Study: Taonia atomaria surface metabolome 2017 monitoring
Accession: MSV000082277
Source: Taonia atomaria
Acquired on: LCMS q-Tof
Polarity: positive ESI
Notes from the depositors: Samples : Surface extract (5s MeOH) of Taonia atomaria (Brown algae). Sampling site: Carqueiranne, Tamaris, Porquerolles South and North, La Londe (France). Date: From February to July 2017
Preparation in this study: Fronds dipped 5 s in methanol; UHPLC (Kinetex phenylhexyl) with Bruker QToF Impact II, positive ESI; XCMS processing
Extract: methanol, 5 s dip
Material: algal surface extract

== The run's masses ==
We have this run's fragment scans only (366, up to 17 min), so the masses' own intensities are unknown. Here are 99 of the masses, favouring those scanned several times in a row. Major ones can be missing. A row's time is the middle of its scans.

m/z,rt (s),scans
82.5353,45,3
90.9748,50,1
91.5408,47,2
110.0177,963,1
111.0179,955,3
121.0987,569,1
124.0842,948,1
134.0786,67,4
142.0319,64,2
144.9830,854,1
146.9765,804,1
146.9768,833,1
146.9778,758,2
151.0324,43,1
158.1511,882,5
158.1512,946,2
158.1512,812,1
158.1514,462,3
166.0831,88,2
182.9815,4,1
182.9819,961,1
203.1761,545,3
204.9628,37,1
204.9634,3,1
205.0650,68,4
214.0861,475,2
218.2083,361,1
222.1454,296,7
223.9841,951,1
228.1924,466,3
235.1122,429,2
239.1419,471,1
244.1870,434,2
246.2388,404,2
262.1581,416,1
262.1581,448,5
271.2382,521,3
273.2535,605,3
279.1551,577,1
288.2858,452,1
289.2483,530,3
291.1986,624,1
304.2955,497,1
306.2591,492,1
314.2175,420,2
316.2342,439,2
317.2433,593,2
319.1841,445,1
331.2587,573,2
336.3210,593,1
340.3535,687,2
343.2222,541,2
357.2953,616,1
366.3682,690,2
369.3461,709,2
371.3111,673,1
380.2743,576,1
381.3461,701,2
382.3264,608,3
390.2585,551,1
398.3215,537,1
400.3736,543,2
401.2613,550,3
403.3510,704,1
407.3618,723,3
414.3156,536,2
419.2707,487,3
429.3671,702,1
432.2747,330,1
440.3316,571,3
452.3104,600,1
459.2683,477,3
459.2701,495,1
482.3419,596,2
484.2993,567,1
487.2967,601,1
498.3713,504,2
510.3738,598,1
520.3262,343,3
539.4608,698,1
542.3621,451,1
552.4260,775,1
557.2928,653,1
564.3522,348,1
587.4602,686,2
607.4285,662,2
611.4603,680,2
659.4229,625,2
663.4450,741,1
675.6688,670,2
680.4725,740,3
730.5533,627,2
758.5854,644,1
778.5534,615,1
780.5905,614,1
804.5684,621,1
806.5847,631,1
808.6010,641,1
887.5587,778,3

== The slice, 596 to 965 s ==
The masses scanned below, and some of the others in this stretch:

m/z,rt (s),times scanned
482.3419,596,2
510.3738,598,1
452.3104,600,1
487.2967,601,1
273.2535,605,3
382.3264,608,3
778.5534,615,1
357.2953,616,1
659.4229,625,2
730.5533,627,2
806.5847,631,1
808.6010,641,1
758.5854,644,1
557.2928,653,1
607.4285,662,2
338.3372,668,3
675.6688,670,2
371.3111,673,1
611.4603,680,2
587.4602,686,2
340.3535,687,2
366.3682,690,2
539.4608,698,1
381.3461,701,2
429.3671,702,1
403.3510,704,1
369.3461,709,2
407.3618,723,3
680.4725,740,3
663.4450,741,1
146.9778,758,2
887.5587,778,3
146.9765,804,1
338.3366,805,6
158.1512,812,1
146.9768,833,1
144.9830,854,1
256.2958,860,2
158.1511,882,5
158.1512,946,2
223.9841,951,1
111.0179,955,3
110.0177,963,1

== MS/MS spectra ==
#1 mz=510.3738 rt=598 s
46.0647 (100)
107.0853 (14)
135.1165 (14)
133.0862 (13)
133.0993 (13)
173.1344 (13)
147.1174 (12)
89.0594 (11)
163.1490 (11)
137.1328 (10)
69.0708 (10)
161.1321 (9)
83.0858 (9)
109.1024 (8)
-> Best ion formula, uncertain: C29H52NO6+.
Peaks: 161.1321 C12H17+; 147.1174 C11H15+; 137.1328 C10H17+; 135.1165 C10H15+; 107.0853 C8H11+; 83.0858 C6H11+; 46.0647 C2H8N+

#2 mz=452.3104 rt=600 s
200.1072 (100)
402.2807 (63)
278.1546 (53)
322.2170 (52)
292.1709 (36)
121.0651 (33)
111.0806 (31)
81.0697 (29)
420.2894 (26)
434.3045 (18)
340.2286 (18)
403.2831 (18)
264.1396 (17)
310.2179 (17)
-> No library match. Ranked ion formulas (unconfirmed): C29H42NO3+, score 0.21. Losses from the precursor: H2O to 434.3045. Low-mass fragments fit 121.0651 C8H9O+, 111.0806 C7H11O+, 81.0697 C6H9+.

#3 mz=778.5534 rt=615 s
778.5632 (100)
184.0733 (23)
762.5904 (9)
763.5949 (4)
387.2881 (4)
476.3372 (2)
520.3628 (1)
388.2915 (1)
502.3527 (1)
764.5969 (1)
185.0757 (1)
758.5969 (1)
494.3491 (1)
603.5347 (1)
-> A weak lead: PS 35:0, C41H80NO10P, [M+H]+. A better scan would help confirm this.
Peaks: 778.5632 C41H81NO10P+ (precursor); 502.3527 C23H53NO8P+; 387.2881 C25H39O3+; 184.0733 C5H15NO4P+

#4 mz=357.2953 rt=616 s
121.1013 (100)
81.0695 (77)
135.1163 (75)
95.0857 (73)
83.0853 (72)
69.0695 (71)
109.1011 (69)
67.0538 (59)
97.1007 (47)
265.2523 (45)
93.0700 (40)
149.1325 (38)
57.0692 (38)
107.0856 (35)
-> A weak lead: MG 18:1, C21H40O4, [M+H]+.
Peaks: 265.2523 C18H33O+ (C3H8O3 lost); 149.1325 C11H17+; 135.1163 C10H15+; 121.1013 C9H13+; 109.1011 C8H13+; 107.0856 C8H11+; 97.1007 C7H13+; 95.0857 C7H11+; 93.0700 C7H9+; 83.0853 C6H11+; 81.0695 C6H9+; 69.0695 C5H9+; 67.0538 C5H7+; 57.0692 C4H9+

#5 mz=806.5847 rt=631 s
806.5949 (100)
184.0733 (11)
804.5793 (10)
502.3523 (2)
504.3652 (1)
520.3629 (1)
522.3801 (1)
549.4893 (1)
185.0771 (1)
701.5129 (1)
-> A weak lead: PS 37:0, C43H84NO10P, [M+H]+.
Peaks: 806.5949 C43H85NO10P+ (precursor); 701.5129 C39H74O8P+; 549.4893 C35H65O4+; 502.3523 C23H53NO8P+; 184.0733 C5H15NO4P+

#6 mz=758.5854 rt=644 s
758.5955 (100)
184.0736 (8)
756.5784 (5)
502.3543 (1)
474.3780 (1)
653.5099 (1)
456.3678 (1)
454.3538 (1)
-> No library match. Ranked ion formulas (unconfirmed): C46H80NO7+, score 0.63. The first would be C46H79NO7 as [M+H]+. Under C46H80NO7+: fragments: 653.5099 C42H69O5+, 502.3543 C30H48NO5+, 474.3780 C26H52NO6+, 456.3678 C26H50NO5+, 454.3538 C26H48NO5+.

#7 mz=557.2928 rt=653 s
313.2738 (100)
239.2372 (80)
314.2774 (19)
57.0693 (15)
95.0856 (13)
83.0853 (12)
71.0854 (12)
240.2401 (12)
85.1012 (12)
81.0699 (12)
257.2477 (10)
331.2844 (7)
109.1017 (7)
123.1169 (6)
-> A weak lead: SQMG 16:0, C25H48O11S, [M+H]+.
Peaks: 331.2844 C19H39O4+; 313.2738 C19H37O3+; 257.2477 C16H33O2+; 239.2372 C16H31O+; 123.1169 C9H15+; 109.1017 C8H13+; 95.0856 C7H11+; 85.1012 C6H13+; 83.0853 C6H11+; 81.0699 C6H9+; 71.0854 C5H11+; 57.0693 C4H9+

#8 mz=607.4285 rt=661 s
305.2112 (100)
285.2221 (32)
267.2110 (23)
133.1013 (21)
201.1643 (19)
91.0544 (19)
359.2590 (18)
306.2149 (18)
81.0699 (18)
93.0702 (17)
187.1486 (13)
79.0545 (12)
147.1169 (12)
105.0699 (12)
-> Best ion formula, uncertain: C39H59O5+.
Peaks: 359.2590 C23H35O3+; 305.2112 C19H29O3+; 285.2221 C20H29O+; 267.2110 C20H27+; 201.1643 C15H21+; 187.1486 C14H19+; 147.1169 C11H15+; 133.1013 C10H13+; 105.0699 C8H9+; 93.0702 C7H9+; 91.0544 C7H7+; 81.0699 C6H9+; 79.0545 C6H7+

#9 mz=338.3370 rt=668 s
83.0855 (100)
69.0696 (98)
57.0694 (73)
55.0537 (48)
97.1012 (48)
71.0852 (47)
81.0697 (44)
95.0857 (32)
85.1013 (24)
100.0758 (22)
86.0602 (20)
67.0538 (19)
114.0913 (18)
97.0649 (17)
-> A weak lead: FA 22:1 amide, C22H43NO, [M+H]+.
Peaks: 114.0913 C6H12NO+; 100.0758 C5H10NO+; 97.1012 C7H13+; 97.0649 C6H9O+; 95.0857 C7H11+; 86.0602 C4H8NO+; 85.1013 C6H13+; 83.0855 C6H11+; 81.0697 C6H9+; 71.0852 C5H11+; 69.0696 C5H9+; 67.0538 C5H7+; 57.0694 C4H9+; 55.0537 C4H7+

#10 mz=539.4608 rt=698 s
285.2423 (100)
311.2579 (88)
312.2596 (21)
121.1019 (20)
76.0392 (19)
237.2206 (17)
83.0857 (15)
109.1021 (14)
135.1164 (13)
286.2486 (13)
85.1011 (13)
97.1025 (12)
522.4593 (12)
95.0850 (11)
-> Likely formula C33H62O5 ([M+H]+, ion C33H63O5+).
Peaks: 311.2579 C19H35O3+; 285.2423 C17H33O3+; 237.2206 C16H29O+; 135.1164 C10H15+; 121.1019 C9H13+; 95.0850 C7H11+; 85.1011 C6H13+; 83.0857 C6H11+

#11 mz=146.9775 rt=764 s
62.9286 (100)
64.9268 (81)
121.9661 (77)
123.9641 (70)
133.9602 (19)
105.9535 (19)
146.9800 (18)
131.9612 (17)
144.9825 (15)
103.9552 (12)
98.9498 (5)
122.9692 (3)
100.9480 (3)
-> Likely inorganic or metal-containing ion.

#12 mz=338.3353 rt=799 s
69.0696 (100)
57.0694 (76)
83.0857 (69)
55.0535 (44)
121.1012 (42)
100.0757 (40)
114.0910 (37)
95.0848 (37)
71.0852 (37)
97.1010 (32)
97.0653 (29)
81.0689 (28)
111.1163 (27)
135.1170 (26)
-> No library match. Formula: undetermined. Low-mass fragments fit 135.1170 C10H15+, 121.1012 C9H13+, 111.1163 C8H15+, 97.1010 C7H13+, 97.0653 C6H9O+, 95.0848 C7H11+, 83.0857 C6H11+, 81.0689 C6H9+, 71.0852 C5H11+, 69.0696 C5H9+, 57.0694 C4H9+, 55.0535 C4H7+.

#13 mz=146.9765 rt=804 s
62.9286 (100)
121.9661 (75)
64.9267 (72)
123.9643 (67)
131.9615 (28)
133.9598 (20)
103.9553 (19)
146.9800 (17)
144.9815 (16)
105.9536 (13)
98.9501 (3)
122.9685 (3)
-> Likely inorganic or metal-containing ion.

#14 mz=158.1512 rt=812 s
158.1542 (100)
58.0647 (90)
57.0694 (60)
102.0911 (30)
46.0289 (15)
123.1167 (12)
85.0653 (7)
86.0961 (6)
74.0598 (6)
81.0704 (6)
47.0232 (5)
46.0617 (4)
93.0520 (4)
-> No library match. Formula: undetermined. Low-mass fragments fit 86.0961 C5H12N+.

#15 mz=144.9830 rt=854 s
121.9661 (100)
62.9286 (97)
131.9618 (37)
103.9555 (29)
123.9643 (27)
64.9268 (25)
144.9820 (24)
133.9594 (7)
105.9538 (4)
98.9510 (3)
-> Likely inorganic or metal-containing ion.

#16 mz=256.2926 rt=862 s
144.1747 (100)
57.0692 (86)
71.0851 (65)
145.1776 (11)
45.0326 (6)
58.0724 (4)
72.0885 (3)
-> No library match. Formula: undetermined. Low-mass fragments fit 45.0326 C2H5O+.

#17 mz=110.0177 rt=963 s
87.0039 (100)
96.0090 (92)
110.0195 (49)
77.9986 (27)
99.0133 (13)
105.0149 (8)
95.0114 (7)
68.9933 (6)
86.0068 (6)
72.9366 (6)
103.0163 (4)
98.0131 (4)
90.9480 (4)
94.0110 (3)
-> Reads as magnesium adduct ion (MgC2H7O2Na+).

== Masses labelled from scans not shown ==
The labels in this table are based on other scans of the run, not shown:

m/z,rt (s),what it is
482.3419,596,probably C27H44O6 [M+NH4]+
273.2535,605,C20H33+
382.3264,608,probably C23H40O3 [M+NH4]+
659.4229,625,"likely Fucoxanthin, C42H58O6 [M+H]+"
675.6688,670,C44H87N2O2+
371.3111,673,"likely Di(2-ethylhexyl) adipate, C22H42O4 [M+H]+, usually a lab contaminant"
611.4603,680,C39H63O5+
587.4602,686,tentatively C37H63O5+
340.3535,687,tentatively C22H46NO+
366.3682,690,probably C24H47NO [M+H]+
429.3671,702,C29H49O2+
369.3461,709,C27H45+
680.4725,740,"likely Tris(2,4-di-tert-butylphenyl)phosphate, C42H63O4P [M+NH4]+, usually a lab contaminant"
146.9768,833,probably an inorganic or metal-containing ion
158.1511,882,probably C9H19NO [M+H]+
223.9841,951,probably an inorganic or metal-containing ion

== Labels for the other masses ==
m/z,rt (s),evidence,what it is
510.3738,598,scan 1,tentatively C29H52NO6+
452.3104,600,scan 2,unknown
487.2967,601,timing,probably [M+Na]+ of the molecule that gives 482.3419 (C27H44O6)
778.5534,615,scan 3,"tentatively PS 35:0, C41H80NO10P [M+H]+"
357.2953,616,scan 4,"tentatively MG 18:1, C21H40O4 [M+H]+"
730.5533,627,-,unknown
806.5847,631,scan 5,"tentatively PS 37:0, C43H84NO10P [M+H]+"
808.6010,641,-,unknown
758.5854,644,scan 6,unknown
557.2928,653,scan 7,"tentatively SQMG 16:0, C25H48O11S [M+H]+"
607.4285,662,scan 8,tentatively C39H59O5+
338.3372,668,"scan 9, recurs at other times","tentatively FA 22:1 amide, C22H43NO [M+H]+, usually a lab contaminant (perhaps background, or a peak's tail)"
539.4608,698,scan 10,probably C33H62O5 [M+H]+
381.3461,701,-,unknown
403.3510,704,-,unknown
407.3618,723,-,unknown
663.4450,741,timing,"probably [M+H]+ of the molecule that gives 680.4725 (likely Tris(2,4-di-tert-butylphenyl)phosphate), usually a lab contaminant"
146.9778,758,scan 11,probably an inorganic or metal-containing ion
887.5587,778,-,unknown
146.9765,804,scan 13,probably an inorganic or metal-containing ion
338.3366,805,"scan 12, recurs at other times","unknown (perhaps background, or a peak's tail)"
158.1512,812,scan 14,unknown
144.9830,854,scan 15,probably an inorganic or metal-containing ion
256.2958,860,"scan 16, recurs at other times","unknown (perhaps background, or a peak's tail)"
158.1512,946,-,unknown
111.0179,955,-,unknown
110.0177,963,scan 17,probably a magnesium adduct ion

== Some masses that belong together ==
- At 596 s, 2 masses probably come from one molecule, C27H44O6: 482.3419 [M+NH4]+ and 487.2967 [M+Na]+.
- At 740 s, 2 masses probably come from one molecule, likely Tris(2,4-di-tert-butylphenyl)phosphate (C42H63O4P), usually a lab contaminant: 680.4725 [M+NH4]+ and 663.4450 [M+H]+.